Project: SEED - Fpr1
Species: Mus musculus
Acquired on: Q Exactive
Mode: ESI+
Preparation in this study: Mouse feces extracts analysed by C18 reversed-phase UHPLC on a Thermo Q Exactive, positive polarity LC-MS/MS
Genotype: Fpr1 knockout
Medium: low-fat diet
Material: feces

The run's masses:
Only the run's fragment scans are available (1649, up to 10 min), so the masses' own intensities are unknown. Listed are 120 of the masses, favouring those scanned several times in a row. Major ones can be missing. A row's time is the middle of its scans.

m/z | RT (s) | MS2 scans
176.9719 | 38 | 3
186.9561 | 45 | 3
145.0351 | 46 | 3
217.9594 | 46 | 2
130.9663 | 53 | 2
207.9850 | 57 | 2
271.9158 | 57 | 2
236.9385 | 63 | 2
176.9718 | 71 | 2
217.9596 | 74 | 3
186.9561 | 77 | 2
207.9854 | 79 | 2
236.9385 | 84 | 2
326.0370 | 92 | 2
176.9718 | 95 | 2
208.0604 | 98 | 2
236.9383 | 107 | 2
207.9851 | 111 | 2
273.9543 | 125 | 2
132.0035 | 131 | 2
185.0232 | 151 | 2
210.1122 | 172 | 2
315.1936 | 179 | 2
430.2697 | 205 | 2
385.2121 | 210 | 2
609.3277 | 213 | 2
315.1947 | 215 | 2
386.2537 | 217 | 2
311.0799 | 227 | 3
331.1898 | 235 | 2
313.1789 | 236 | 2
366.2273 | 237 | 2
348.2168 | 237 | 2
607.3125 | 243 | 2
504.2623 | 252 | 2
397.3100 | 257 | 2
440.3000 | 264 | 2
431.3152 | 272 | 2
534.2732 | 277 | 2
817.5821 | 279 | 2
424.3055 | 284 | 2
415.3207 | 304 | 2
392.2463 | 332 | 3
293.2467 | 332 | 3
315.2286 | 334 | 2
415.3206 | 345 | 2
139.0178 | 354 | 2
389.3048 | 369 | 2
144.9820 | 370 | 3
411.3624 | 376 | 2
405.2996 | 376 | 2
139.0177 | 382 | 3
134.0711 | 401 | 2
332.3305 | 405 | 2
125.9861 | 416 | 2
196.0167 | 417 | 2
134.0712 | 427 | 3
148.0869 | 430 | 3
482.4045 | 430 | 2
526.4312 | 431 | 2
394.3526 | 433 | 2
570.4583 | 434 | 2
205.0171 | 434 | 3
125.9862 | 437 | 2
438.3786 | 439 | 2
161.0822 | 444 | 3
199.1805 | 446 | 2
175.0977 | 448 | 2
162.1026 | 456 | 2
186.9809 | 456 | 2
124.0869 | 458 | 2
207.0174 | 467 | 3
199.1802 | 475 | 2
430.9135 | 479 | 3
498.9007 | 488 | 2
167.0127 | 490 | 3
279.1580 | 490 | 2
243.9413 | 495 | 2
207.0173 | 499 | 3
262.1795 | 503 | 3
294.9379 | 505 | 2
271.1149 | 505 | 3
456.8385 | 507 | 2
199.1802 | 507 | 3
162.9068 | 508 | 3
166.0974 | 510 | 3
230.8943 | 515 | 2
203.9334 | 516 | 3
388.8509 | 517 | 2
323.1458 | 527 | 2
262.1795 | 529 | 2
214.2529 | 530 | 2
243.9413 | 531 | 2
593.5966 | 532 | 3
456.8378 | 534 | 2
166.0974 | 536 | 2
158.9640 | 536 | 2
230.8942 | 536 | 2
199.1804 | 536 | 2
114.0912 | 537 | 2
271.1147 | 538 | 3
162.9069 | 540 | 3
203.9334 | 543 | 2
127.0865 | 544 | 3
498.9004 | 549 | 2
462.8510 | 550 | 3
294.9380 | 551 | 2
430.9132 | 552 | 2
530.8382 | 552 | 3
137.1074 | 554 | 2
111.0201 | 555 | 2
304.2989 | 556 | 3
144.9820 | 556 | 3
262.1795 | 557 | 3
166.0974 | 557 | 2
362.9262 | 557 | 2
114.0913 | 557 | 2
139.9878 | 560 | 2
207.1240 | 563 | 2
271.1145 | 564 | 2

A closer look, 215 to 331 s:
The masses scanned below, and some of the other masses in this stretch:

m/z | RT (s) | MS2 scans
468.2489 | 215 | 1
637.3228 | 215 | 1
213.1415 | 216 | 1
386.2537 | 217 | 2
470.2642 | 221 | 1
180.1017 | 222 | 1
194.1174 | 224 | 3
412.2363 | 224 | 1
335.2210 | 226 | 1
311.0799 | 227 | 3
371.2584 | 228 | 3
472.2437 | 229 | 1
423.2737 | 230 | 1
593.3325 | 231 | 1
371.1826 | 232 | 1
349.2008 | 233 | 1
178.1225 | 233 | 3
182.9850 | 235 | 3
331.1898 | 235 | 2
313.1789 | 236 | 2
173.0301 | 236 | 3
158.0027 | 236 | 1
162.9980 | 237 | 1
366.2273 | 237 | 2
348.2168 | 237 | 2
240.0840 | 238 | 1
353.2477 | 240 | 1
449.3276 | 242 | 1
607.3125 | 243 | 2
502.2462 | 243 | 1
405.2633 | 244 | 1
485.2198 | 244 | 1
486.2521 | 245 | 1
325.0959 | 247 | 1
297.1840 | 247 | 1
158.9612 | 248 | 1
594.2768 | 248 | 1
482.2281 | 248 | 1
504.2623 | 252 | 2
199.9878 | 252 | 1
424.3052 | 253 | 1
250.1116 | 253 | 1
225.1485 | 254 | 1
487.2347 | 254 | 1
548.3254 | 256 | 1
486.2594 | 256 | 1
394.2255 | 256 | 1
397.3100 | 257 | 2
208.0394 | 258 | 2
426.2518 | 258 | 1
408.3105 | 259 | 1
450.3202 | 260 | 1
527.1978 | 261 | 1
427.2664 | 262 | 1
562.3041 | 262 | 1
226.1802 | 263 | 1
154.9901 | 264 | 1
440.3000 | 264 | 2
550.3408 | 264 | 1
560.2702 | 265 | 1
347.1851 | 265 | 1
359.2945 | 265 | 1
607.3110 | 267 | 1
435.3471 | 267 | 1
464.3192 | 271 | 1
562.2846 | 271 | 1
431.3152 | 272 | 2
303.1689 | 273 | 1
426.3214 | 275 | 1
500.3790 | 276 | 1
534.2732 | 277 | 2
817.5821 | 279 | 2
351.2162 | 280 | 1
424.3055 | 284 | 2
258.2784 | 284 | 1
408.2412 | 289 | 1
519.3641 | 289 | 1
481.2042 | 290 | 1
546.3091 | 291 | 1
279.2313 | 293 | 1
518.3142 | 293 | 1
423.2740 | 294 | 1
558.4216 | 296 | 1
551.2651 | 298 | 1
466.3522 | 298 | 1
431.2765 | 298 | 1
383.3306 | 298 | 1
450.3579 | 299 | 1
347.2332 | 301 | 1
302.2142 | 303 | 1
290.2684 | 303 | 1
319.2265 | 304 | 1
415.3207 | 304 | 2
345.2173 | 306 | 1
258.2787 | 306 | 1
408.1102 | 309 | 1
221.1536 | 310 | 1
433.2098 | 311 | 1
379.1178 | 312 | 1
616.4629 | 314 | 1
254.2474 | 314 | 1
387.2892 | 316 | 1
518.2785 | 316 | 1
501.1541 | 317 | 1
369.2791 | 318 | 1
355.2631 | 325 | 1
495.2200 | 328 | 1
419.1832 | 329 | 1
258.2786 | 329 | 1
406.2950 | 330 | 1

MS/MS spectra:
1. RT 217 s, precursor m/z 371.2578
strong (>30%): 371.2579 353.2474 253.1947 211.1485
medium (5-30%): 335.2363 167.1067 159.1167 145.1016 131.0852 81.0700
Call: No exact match. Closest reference: Muricholic acid, CC(CCC(=O)O)C1CCC2C3C(O)C(O)C4CC(O)CCC4(C)C3CCC12C ([M+H-2H2O]+ 373.2737), shifted by -2.0157 (-H2). (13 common, 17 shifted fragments) That gives C24H35O3+. The scaffold is a hypothesis.
Peak formulas, by exact mass:
- m/z 81.0700 C6H9+
- m/z 131.0852 C10H11+
- m/z 145.1016 C11H13+
- m/z 159.1167 C12H15+
- m/z 211.1485 C16H19+ loss of C8H16O3
- m/z 253.1947 C19H25+ loss of C5H10O3
- m/z 335.2363 C24H31O+ loss of 2 H2O
- m/z 353.2474 C24H33O2+ loss of H2O
- m/z 371.2579 C24H35O3+ precursor

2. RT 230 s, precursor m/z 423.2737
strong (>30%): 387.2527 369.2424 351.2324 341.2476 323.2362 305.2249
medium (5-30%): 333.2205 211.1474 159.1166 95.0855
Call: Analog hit: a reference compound | CCC(CO)OC(=O)CCC(C)C1CCC2C3C(=O)CC4CC(O)CCC4(C)C3CC(=O)C12C | [M+H]+ | delta -54.0470 | -C4H6. (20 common, 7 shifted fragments) Ion C24H39O6+, neutral C24H38O6. The scaffold is a hypothesis.
Peak formulas, by exact mass:
- m/z 95.0855 C7H11+
- m/z 159.1166 C12H15+
- m/z 211.1474 C16H19+
- m/z 323.2362 C23H31O+
- m/z 333.2205 C24H29O+
- m/z 341.2476 C23H33O2+
- m/z 351.2324 C24H31O2+
- m/z 369.2424 C24H33O3+ loss of 3 H2O
- m/z 387.2527 C24H35O4+ loss of 2 H2O

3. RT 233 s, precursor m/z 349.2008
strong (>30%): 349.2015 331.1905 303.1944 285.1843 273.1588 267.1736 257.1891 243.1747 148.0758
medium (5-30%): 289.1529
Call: C20H29O5+; most likely C20H28O5 as [M+H]+. No structure assigned.
Ranked candidates for C20H28O5 [M+H]+:
- Gibberellin A53, C=C1CC23CC1(O)CCC2C1(C)CCCC(C)(C(=O)O)C1C3C(=O)O 0.08
- C=C1CC(=O)C2C(C)(C(=O)O)CCCC2(C)C1CCC(C)=CC(=O)O 0.03
- not listed 0.89
Peak formulas, by exact mass:
- m/z 243.1747 C17H23O+ loss of C3H6O4
- m/z 257.1891 C18H25O+ loss of C2H4O4
- m/z 267.1736 C19H23O+
- m/z 285.1843 C19H25O2+ loss of CH2O2 + H2O
- m/z 303.1944 C19H27O3+ loss of CH2O2
- m/z 331.1905 C20H27O4+ loss of H2O
- m/z 349.2015 C20H29O5+ precursor

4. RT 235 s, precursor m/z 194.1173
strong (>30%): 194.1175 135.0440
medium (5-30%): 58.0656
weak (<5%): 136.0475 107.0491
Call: [M]+ of C11H16NO2; best candidate, uncertain: (4-carboxyphenyl)methyl-trimethylazanium, C[N+](C)(C)Cc1ccc(C(=O)O)cc1.
Ranked candidates for C11H16NO2 [M]+:
- (4-carboxyphenyl)methyl-trimethylazanium, C[N+](C)(C)Cc1ccc(C(=O)O)cc1 0.58
- (3-carboxyphenyl)methyl-trimethylazanium, C[N+](C)(C)Cc1cccc(C(=O)O)c1 0.06
- not listed 0.36
Peak formulas, by exact mass:
- m/z 58.0656 C3H8N+ loss of C8H8O2
- m/z 107.0491 C7H7O+ loss of C4H9NO
- m/z 135.0440 C8H7O2+ loss of C3H9N
- m/z 194.1175 C11H16NO2+ precursor

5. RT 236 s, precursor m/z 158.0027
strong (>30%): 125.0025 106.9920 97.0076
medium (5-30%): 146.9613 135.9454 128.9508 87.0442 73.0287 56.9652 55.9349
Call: No formula scored well. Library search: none.

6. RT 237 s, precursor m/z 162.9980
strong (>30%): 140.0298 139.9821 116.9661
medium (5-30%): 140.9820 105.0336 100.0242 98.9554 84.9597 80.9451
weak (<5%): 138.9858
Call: Reads as inorganic or metal-containing ion.

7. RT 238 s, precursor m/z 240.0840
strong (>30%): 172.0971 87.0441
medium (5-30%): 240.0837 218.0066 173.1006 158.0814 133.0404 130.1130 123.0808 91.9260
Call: C9H15NNaO5+; most likely C9H15NO5 as [M+Na]+. No structure assigned. This ion alone may not settle the call.
Peak formulas, by exact mass:
- m/z 87.0441 C4H7O2+ loss of C5H8NNaO3
- m/z 123.0808 C8H11O+ loss of CH4NNaO4
- m/z 158.0814 C7H12NO3+ loss of C2H3NaO2
- m/z 172.0971 C8H14NO3+ loss of CHNaO2
- m/z 240.0837 C9H15NNaO5+ precursor

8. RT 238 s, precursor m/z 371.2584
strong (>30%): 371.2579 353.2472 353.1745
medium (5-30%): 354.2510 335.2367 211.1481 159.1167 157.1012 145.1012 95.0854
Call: C24H35O3+; most likely C24H38O5 as [M+H-2H2O]+. No structure assigned. Likely class: Steroids and steroid derivatives.
Ranked candidates for C24H38O5 [M+H-2H2O]+:
- CC(CCC(=O)O)C1CCC2C3C(=CC(O)C12C)C1(C)CCC(O)CC1CC3O 0.12
- CC(CCC(=O)O)C1CCC2C3C(=O)C(O)C4CC(O)CCC4(C)C3CCC12C 0.10
- CC(CCC(=O)O)C1CCC2C3C(O)C=C4CC(O)CCC4(C)C3C(O)CC12C 0.03
- not listed 0.75
Peak formulas, by exact mass:
- m/z 95.0854 C7H11+
- m/z 145.1012 C11H13+
- m/z 157.1012 C12H13+
- m/z 159.1167 C12H15+
- m/z 211.1481 C16H19+ loss of C8H16O3
- m/z 335.2367 C24H31O+ loss of 2 H2O
- m/z 353.2472 C24H33O2+ loss of H2O
- m/z 371.2579 C24H35O3+ precursor

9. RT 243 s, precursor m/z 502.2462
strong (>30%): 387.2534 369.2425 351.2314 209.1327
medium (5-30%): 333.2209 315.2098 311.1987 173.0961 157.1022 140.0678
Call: C24H40NO8S+; most likely C24H36O8S as [M+NH4]+. No structure assigned.

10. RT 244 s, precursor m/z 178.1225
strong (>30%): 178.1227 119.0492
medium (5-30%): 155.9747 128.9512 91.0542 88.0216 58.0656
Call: Composition C11H16NO+; not identified further. A better scan would help confirm this.
Ranked candidates for C11H16NO [M]+:
- (2-formylphenyl)methyl-trimethylazanium, C[N+](C)(C)Cc1ccccc1C=O 0.25
- trimethyl(phenacyl)azanium, C[N+](C)(C)CC(=O)c1ccccc1 0.15
- (3-formylphenyl)methyl-trimethylazanium, C[N+](C)(C)Cc1cccc(C=O)c1 0.09
- (4-formylphenyl)methyl-trimethylazanium, C[N+](C)(C)Cc1ccc(C=O)cc1 0.06
- not listed 0.45
Peak formulas, by exact mass:
- m/z 58.0656 C3H8N+ loss of C8H8O
- m/z 91.0542 C7H7+ loss of C4H9NO
- m/z 119.0492 C8H7O+ loss of C3H9N
- m/z 178.1227 C11H16NO+ precursor

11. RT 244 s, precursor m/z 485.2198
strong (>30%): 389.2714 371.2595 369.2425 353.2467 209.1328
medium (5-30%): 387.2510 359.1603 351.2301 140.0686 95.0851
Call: Appears at about the same time as scan 9, and together they fit one molecule, C24H36O8S, as [M+NH4]+ there and [M+H]+ here. So this ion is probably C24H37O8S+.

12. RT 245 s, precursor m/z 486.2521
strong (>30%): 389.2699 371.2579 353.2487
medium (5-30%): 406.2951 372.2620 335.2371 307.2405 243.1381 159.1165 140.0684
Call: C24H40NO7S+; most likely C24H36O7S as [M+NH4]+. No structure assigned.

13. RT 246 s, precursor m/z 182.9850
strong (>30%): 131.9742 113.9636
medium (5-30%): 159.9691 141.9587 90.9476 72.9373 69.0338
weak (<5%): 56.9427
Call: Reads as inorganic or metal-containing ion.

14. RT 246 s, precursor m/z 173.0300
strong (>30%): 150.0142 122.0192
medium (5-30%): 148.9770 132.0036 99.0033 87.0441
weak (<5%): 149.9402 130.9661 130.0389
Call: Reads as inorganic or metal-containing ion. A better scan would help confirm this.

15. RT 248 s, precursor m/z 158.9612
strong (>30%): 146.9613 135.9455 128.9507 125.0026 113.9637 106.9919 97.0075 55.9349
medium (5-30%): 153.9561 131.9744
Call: Reads as inorganic or metal-containing ion.

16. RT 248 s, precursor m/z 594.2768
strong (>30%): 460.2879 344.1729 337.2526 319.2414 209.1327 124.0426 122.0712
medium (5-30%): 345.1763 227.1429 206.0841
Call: Fragments with one fitting formula: 122.0712 C6H8N3+. No formula scored well. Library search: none.

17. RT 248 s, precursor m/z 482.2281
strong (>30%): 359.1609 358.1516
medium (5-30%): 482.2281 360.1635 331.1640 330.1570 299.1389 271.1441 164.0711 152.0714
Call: C26H32N3O6+; most likely C26H31N3O6 as [M+H]+. No structure assigned. A better scan would help confirm this.
Peak formulas, by exact mass:
- m/z 152.0714 C8H10NO2+
- m/z 164.0711 C9H10NO2+
- m/z 271.1441 C16H19N2O2+
- m/z 299.1389 C17H19N2O3+ loss of C9H13NO3
- m/z 330.1570 C18H22N2O4+•
- m/z 331.1640 C18H23N2O4+ loss of C8H9NO2
- m/z 358.1516 C19H22N2O5+•
- m/z 359.1609 C19H23N2O5+ loss of C7H9NO
- m/z 482.2281 C26H32N3O6+ precursor

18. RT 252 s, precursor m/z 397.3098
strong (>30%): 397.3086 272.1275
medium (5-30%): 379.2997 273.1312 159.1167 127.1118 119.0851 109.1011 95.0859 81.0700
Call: Composition C27H41O2+; not identified further. A better scan would help confirm this.

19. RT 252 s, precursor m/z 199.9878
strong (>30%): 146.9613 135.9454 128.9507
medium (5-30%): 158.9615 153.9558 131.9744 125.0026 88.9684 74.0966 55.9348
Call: Reads as inorganic or metal-containing ion.

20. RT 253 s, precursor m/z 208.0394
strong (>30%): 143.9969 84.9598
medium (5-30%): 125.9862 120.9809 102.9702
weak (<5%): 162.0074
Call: Probably not a sample metabolite as such: calcium adduct ion, CaC7H10N3O2+.

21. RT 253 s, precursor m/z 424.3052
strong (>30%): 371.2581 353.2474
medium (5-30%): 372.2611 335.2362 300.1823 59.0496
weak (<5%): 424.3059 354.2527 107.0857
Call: Likely 3-Dehydrocholic acid, CC(CCC(=O)O)C1CCC2C3C(O)CC4CC(=O)CCC4(C)C3CC(O)C12C or a close isomer (C24H38O5, [M+NH4]+).
Ranked candidates for C24H38O5 [M+NH4]+:
- 3-Dehydrocholic acid, CC(CCC(=O)O)C1CCC2C3C(O)CC4CC(=O)CCC4(C)C3CC(O)C12C 0.39
- not listed 0.61
Peak formulas, by exact mass:
- m/z 59.0496 C3H7O+
- m/z 107.0857 C8H11+
- m/z 335.2362 C24H31O+
- m/z 353.2474 C24H33O2+
- m/z 371.2581 C24H35O3+ loss of 2 H2O + NH3
- m/z 424.3059 C24H42NO5+ precursor

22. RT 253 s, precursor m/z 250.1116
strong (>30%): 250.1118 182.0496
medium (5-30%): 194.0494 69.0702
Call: [M+H]+ of C11H15N5S; best candidate, uncertain: N-(3-methylbut-2-enyl)-2-methylsulfanyl-7H-purin-6-amine, CSc1nc(NCC=C(C)C)c2[nH]cnc2n1.
Ranked candidates for C11H15N5S [M+H]+:
- N-(3-methylbut-2-enyl)-2-methylsulfanyl-7H-purin-6-amine, CSc1nc(NCC=C(C)C)c2[nH]cnc2n1 0.62
- not listed 0.38
Peak formulas, by exact mass:
- m/z 69.0702 C5H9+ loss of C6H7N5S
- m/z 182.0496 C6H8N5S+ loss of C5H8
- m/z 194.0494 C7H8N5S+ loss of C4H8
- m/z 250.1118 C11H16N5S+ precursor

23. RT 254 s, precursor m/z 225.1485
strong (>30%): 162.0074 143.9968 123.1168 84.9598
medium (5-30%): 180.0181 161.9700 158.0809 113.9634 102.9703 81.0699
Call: Composition C13H21O3+; not identified further. A better scan would help confirm this. Much of the strong signal is not assigned to this ion.

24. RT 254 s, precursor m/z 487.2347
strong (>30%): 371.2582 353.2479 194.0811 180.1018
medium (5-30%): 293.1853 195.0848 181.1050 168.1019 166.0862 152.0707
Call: Ion formula probably C24H39O8S+. A better scan would help confirm this. Much of the strong signal is not assigned to this ion.

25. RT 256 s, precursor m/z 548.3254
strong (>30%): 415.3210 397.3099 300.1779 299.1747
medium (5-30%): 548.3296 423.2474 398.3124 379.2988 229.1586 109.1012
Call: Composition C27H50NO8S+; not identified further. A better scan would help confirm this.

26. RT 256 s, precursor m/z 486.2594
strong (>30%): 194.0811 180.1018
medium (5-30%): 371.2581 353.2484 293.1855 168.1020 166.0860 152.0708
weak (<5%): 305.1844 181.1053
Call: C26H36N3O6+; most likely C26H35N3O6 as [M+H]+. No structure assigned.
Ranked candidates for C26H35N3O6 [M+H]+:
- CCC1C(=O)NC(Cc2[nH]c(Cc3[nH]c(C=O)c(C)c3CCC(=O)O)c(CCC(=O)O)c2C)C1C (in silico) 0.12
- not listed 0.88
Peak formulas, by exact mass:
- m/z 152.0708 C8H10NO2+
- m/z 166.0860 C9H12NO2+
- m/z 168.1020 C9H14NO2+
- m/z 180.1018 C10H14NO2+
- m/z 194.0811 C10H12NO3+
- m/z 293.1855 C16H25N2O3+ loss of C10H11NO3
- m/z 353.2484 C24H33O2+ loss of C2H3N3O4
- m/z 371.2581 C24H35O3+ loss of C2HN3O3

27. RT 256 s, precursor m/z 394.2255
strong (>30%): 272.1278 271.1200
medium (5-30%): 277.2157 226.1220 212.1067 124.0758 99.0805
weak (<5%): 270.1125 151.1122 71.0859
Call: Fragments with one fitting formula: 124.0758 C7H10NO+, 99.0805 C6H11O+. Tentative formulas, best first: C21H33ClN3O2+, score 0.10. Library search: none.

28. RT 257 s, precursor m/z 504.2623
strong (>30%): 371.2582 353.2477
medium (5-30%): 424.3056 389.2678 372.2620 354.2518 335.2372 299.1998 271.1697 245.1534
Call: C24H42NO8S+; most likely C24H38O8S as [M+NH4]+. No structure assigned.

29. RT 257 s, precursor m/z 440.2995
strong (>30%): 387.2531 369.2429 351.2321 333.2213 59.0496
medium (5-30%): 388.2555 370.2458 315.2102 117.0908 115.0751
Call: C24H42NO6+; most likely C24H38O6 as [M+NH4]+. No structure assigned. Likely class: Steroids and steroid derivatives.
Ranked candidates for C24H38O6 [M+NH4]+:
- CC(CCC(=O)O)C1CCC2C3C(=O)C(O)C4CC(O)CCC4(C)C3CC(O)C12C 0.15
- CC(CCC(=O)O)C1CCC2C3C(O)CC4CC(O)CCC4(C)C3C(=O)C(O)C12C 0.11
- CC(CCC(=O)O)C1CCC2C3C(O)CC4CC(=O)C(O)CC4(C)C3CC(O)C12C 0.05
- not listed 0.69
Peak formulas, by exact mass:
- m/z 59.0496 C3H7O+
- m/z 115.0751 C6H11O2+
- m/z 117.0908 C6H13O2+
- m/z 351.2321 C24H31O2+
- m/z 369.2429 C24H33O3+
- m/z 387.2531 C24H35O4+ loss of 2 H2O + NH3

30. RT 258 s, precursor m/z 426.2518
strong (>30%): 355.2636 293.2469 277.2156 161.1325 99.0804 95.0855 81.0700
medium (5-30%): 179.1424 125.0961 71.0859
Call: Fragments with one fitting formula: 161.1325 C12H17+, 125.0961 C8H13O+, 99.0804 C6H11O+, 95.0855 C7H11+, 81.0700 C6H9+, 71.0859 C5H11+. No formula scored well. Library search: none.

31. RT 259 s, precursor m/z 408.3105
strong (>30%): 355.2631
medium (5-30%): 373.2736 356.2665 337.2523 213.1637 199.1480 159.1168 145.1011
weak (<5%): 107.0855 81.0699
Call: [M+NH4]+ of C24H38O4; a weak lead is 7alpha-hydroxy-3-oxo-5beta-cholan-24-oate, CC(CCC(=O)O)C1CCC2C3C(O)CC4CC(=O)CCC4(C)C3CCC12C or something close to it. Likely class: Steroids and steroid derivatives.
Peak formulas, by exact mass:
- m/z 81.0699 C6H9+
- m/z 107.0855 C8H11+
- m/z 145.1011 C11H13+
- m/z 159.1168 C12H15+
- m/z 199.1480 C15H19+
- m/z 213.1637 C16H21+
- m/z 337.2523 C24H33O+
- m/z 355.2631 C24H35O2+ loss of 2 H2O + NH3
- m/z 373.2736 C24H37O3+ loss of H2O + NH3

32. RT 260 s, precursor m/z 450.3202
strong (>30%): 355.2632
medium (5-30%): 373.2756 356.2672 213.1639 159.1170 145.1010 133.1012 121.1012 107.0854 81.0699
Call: Ion formula probably C26H44NO5+.
Peak formulas, by exact mass:
- m/z 81.0699 C6H9+
- m/z 107.0854 C8H11+
- m/z 121.1012 C9H13+
- m/z 133.1012 C10H13+
- m/z 145.1010 C11H13+
- m/z 159.1170 C12H15+
- m/z 213.1639 C16H21+
- m/z 355.2632 C24H35O2+

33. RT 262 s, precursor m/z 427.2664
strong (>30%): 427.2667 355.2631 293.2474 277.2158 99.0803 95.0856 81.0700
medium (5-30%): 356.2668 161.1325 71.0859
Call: Ion formula probably C21H40NaO7+. This ion alone may not settle the call.
Peak formulas, by exact mass:
- m/z 71.0859 C5H11+
- m/z 81.0700 C6H9+
- m/z 95.0856 C7H11+
- m/z 99.0803 C6H11O+
- m/z 161.1325 C12H17+
- m/z 277.2158 C18H29O2+
- m/z 293.2474 C19H33O2+
- m/z 427.2667 C21H40NaO7+ precursor

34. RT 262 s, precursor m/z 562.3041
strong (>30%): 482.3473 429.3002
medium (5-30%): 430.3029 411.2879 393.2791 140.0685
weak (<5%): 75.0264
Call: Composition C27H48NO9S+; not identified further. A better scan would help confirm this.

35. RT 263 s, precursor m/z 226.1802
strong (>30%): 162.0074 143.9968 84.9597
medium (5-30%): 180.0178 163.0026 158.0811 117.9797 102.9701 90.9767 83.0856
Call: Ion formula probably C13H24NO2+. A better scan would help confirm this. Much of the strong signal is not assigned to this ion.

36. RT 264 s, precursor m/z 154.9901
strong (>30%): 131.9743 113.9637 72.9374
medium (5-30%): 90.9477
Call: Reads as inorganic or metal-containing ion.

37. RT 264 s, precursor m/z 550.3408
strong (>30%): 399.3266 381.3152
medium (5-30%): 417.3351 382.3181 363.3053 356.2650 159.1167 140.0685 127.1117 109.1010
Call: C27H52NO8S+; most likely C27H48O8S as [M+NH4]+. No structure assigned.

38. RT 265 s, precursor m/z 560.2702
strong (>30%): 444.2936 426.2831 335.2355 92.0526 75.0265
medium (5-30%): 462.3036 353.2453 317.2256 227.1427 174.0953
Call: Ion formula probably C27H46NO7S2+.

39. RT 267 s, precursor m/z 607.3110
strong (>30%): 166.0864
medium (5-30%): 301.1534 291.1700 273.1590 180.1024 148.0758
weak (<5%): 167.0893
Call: Ion formula probably C33H43N4O7+. Likely class: Tetrapyrroles and derivatives.
Peak formulas, by exact mass:
- m/z 148.0758 C9H10NO+
- m/z 166.0864 C9H12NO2+
- m/z 180.1024 C10H14NO2+
- m/z 273.1590 C16H21N2O2+
- m/z 291.1700 C16H23N2O3+

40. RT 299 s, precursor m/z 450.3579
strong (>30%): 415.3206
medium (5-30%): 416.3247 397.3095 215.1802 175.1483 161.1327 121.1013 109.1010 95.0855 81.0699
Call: Composition C27H48NO4+; not identified further. Likely class: Steroids and steroid derivatives.
Peak formulas, by exact mass:
- m/z 81.0699 C6H9+
- m/z 95.0855 C7H11+
- m/z 109.1010 C8H13+
- m/z 121.1013 C9H13+
- m/z 161.1327 C12H17+
- m/z 175.1483 C13H19+
- m/z 215.1802 C16H23+
- m/z 397.3095 C27H41O2+ loss of 2 H2O + NH3
- m/z 415.3206 C27H43O3+ loss of H2O + NH3

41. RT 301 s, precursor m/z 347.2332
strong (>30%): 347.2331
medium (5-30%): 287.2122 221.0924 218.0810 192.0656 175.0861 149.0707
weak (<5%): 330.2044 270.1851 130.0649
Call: C20H31N2O3+; most likely C20H30N2O3 as [M+H]+. No structure assigned.
Peak formulas, by exact mass:
- m/z 130.0649 C9H8N+
- m/z 149.0707 C8H9N2O+ loss of C12H22O2
- m/z 175.0861 C10H11N2O+ loss of C10H20O2
- m/z 192.0656 C10H10NO3+ loss of C10H21N
- m/z 218.0810 C12H12NO3+ loss of C8H19N
- m/z 221.0924 C11H13N2O3+ loss of C9H18
- m/z 270.1851 C18H24NO+ loss of C2H7NO2
- m/z 287.2122 C18H27N2O+ loss of C2H4O2
- m/z 347.2331 C20H31N2O3+ precursor

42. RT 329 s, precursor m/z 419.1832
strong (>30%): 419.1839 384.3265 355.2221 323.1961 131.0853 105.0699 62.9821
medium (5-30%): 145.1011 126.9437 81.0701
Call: Fragments with one fitting formula: 145.1011 C11H13+, 131.0853 C10H11+, 105.0699 C8H9+, 81.0701 C6H9+. No formula scored well. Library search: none.

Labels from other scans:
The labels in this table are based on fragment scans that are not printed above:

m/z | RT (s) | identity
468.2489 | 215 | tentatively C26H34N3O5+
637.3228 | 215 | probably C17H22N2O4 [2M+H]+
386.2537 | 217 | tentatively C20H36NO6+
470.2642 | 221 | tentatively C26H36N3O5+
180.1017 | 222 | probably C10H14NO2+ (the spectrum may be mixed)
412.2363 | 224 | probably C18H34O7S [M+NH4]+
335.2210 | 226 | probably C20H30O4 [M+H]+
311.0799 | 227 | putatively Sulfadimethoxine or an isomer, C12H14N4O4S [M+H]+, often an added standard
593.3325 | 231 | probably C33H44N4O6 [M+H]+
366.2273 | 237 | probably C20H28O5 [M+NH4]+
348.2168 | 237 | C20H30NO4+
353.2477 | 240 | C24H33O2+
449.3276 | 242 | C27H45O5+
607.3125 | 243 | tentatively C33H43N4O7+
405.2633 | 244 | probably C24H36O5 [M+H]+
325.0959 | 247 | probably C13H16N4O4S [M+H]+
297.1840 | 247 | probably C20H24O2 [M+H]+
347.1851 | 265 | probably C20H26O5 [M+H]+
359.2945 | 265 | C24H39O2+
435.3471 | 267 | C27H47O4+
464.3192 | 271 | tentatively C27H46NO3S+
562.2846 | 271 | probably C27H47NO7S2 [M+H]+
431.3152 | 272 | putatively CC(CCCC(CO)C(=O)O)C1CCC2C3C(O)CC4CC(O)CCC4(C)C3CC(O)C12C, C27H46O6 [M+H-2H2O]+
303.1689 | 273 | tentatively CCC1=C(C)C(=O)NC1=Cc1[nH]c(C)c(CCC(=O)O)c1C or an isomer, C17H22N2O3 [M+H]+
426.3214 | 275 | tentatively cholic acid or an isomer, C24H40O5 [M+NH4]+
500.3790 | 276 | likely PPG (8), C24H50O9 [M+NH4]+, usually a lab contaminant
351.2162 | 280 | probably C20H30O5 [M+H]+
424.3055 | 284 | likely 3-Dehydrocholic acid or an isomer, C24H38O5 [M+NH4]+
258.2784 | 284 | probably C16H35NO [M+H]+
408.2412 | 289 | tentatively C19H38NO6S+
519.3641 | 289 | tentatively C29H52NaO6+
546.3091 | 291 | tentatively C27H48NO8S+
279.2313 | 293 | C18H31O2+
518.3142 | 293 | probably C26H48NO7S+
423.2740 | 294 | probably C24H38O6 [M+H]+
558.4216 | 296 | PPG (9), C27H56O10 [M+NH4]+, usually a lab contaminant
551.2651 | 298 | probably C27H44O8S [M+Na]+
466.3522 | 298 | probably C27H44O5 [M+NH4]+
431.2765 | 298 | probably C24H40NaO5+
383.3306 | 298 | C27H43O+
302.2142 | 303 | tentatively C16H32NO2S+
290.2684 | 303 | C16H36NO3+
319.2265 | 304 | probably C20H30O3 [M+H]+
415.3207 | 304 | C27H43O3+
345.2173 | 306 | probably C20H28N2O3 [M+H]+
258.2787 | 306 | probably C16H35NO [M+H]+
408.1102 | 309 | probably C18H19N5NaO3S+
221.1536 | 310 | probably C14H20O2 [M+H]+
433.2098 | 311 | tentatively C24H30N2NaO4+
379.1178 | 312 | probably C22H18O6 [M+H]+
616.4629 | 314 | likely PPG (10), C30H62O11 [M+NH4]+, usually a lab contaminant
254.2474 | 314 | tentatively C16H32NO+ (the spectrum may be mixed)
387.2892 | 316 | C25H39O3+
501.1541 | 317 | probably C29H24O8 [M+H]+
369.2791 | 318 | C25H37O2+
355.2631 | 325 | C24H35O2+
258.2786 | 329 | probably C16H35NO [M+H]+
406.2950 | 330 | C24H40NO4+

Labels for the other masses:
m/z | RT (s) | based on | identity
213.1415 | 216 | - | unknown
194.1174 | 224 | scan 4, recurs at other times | tentatively (4-carboxyphenyl)methyl-trimethylazanium, C11H16NO2 [M]+, usually a lab contaminant (perhaps background, or a peak's tail)
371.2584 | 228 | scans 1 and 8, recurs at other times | probably C24H38O5 [M+H-2H2O]+ (perhaps background, or a peak's tail)
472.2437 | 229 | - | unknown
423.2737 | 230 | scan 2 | probably C24H38O6 [M+H]+
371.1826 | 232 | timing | probably [M+Na]+ of the molecule that gives 349.2008 (C20H28O5)
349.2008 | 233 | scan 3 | probably C20H28O5 [M+H]+
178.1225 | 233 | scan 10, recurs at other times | probably C11H16NO+ (perhaps background, or a peak's tail)
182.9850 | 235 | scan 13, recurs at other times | probably an inorganic or metal-containing ion (perhaps background, or a peak's tail)
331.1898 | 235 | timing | probably [M+H-H2O]+ of the molecule that gives 349.2008 (C20H28O5)
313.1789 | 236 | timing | probably [M+H-2H2O]+ of the molecule that gives 349.2008 (C20H28O5)
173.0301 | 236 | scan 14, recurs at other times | probably an inorganic or metal-containing ion (perhaps background, or a peak's tail)
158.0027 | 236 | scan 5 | unknown
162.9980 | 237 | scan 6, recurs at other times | probably an inorganic or metal-containing ion (perhaps background, or a peak's tail)
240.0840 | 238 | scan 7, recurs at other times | probably C9H15NO5 [M+Na]+ (perhaps background, or a peak's tail)
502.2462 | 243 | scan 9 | probably C24H36O8S [M+NH4]+
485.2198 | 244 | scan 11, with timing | probably [M+H]+ of the molecule that gives 502.2462 (C24H36O8S)
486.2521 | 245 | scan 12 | probably C24H36O7S [M+NH4]+
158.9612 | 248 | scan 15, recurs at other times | probably an inorganic or metal-containing ion (perhaps background, or a peak's tail)
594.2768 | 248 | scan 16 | unknown
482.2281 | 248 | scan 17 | probably C26H31N3O6 [M+H]+
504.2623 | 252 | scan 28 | probably C24H38O8S [M+NH4]+
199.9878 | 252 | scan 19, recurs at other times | probably an inorganic or metal-containing ion (perhaps background, or a peak's tail)
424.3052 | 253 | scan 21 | likely 3-Dehydrocholic acid or an isomer, C24H38O5 [M+NH4]+
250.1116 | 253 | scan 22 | tentatively N-(3-methylbut-2-enyl)-2-methylsulfanyl-7H-purin-6-amine, C11H15N5S [M+H]+
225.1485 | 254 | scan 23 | probably C13H21O3+ (the spectrum may be mixed)
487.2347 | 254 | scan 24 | tentatively C24H39O8S+ (the spectrum may be mixed)
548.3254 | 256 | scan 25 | probably C27H50NO8S+
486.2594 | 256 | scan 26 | probably C26H35N3O6 [M+H]+
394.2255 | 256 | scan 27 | unknown
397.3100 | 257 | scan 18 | probably C27H41O2+
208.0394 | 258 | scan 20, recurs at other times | probably a calcium adduct ion (perhaps background, or a peak's tail)
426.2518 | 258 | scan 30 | unknown
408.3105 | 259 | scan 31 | tentatively 7alpha-hydroxy-3-oxo-5beta-cholan-24-oate or an isomer, C24H38O4 [M+NH4]+
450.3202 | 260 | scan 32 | tentatively C26H44NO5+
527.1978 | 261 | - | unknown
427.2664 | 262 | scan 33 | tentatively C21H40NaO7+
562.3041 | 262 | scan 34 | probably C27H48NO9S+
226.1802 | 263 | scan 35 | tentatively C13H24NO2+ (the spectrum may be mixed)
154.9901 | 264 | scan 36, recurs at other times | probably an inorganic or metal-containing ion (perhaps background, or a peak's tail)
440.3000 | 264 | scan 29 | probably C24H38O6 [M+NH4]+
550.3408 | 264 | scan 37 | probably C27H48O8S [M+NH4]+
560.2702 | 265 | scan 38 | tentatively C27H46NO7S2+
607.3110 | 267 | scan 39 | tentatively C33H43N4O7+
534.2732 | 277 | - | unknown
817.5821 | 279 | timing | probably [2M+H]+ of the molecule that gives 426.3214 (tentatively cholic acid or an isomer)
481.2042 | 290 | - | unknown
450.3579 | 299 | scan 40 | C27H48NO4+
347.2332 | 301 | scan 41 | probably C20H30N2O3 [M+H]+
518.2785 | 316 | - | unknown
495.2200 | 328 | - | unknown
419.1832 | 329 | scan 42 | unknown

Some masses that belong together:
- At 233 s, 4 masses probably come from one molecule, C20H28O5: 349.2008 [M+H]+, 371.1826 [M+Na]+, 331.1898 [M+H-H2O]+ and 313.1789 [M+H-2H2O]+.
- At 243 s, 2 masses probably come from one molecule, C24H36O8S: 502.2462 [M+NH4]+ and 485.2198 [M+H]+.
- At 275 s, 2 masses probably come from one molecule, tentatively cholic acid or an isomer (C24H40O5): 426.3214 [M+NH4]+ and 817.5821 [2M+H]+.